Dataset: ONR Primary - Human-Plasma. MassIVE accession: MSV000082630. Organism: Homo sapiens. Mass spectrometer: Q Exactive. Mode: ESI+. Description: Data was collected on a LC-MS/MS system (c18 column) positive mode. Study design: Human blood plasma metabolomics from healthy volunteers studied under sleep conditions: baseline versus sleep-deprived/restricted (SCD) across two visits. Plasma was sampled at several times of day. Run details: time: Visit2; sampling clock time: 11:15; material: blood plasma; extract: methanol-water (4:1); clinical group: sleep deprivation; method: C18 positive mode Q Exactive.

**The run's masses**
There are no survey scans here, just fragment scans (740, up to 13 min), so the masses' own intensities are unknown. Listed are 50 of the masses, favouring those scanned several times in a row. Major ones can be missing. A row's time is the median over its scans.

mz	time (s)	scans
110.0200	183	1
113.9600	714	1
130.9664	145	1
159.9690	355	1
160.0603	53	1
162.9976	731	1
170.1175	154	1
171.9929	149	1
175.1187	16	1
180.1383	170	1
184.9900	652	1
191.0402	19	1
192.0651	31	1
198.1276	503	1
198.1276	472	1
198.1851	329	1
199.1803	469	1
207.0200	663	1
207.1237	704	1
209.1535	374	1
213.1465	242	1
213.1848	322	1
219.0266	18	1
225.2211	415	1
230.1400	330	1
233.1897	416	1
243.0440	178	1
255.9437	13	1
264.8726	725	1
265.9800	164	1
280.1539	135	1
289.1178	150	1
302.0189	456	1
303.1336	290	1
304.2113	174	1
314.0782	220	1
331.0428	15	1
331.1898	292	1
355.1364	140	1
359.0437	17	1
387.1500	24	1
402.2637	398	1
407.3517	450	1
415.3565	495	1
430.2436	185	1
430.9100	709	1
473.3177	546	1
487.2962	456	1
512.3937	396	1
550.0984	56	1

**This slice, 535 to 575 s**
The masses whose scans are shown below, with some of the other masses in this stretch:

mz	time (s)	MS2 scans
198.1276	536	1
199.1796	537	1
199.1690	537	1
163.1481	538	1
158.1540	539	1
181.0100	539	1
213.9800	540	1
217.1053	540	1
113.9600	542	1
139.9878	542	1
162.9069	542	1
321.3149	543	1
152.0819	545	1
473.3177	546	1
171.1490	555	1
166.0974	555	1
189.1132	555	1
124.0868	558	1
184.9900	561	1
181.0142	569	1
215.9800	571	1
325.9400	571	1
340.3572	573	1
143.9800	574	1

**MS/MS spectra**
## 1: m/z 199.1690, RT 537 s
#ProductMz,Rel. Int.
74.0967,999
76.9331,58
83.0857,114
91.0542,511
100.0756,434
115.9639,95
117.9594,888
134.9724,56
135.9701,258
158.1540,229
C12H23O2+; most likely C12H22O2 as [M+H]+. No structure assigned. Much of the strong signal is not assigned to this ion.

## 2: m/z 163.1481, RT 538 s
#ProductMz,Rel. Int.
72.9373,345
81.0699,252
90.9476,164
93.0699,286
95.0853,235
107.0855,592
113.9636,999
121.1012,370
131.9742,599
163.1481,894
The ion is C12H19+.

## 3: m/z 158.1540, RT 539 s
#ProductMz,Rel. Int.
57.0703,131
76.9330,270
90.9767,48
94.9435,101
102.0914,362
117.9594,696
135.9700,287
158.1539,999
C9H20NO+; most likely C9H19NO as [M+H]+. No structure assigned.

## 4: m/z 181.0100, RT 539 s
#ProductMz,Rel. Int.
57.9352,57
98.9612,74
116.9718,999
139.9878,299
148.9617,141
Likely inorganic or metal-containing ion.

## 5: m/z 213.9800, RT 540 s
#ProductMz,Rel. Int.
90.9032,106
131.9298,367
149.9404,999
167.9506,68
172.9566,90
Likely inorganic or metal-containing ion.

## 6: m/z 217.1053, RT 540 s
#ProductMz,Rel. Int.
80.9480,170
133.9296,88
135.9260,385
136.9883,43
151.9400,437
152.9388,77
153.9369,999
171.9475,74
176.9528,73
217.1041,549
Likely inorganic or metal-containing ion.

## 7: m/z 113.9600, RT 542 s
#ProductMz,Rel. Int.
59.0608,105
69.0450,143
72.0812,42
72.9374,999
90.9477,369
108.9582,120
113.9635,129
Likely inorganic or metal-containing ion.

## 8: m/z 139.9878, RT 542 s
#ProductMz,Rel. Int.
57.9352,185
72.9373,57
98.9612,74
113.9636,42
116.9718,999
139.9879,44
Probably not a sample metabolite as such: nickel adduct ion, NiC4H6N2+.

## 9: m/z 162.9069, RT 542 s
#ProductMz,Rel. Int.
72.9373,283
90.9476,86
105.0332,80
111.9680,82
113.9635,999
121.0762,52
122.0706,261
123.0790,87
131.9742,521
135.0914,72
Likely inorganic or metal-containing ion.

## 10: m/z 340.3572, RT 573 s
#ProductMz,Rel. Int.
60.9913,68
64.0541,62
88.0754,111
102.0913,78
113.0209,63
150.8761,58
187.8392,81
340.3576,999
Tentative composition C22H46NO+.

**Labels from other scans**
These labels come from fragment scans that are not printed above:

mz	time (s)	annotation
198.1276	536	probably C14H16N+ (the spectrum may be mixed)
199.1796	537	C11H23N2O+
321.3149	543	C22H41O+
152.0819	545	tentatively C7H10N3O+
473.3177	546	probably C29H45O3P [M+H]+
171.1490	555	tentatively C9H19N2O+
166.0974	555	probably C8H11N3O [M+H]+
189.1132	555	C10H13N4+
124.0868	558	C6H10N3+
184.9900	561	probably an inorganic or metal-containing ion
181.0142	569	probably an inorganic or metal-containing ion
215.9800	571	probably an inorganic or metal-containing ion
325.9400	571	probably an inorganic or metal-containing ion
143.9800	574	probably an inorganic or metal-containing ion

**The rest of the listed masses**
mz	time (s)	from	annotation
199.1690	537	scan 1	probably C12H22O2 [M+H]+ (the spectrum may be mixed)
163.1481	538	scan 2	probably C12H19+
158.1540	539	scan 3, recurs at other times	probably C9H19NO [M+H]+ (perhaps background, or a peak's tail)
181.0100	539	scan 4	probably an inorganic or metal-containing ion
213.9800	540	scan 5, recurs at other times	probably an inorganic or metal-containing ion (perhaps background, or a peak's tail)
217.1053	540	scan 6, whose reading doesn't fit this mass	unlabelled
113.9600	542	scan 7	probably an inorganic or metal-containing ion
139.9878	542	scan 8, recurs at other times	probably a nickel adduct ion (perhaps background, or a peak's tail)
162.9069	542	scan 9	probably an inorganic or metal-containing ion
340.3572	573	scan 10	tentatively C22H46NO+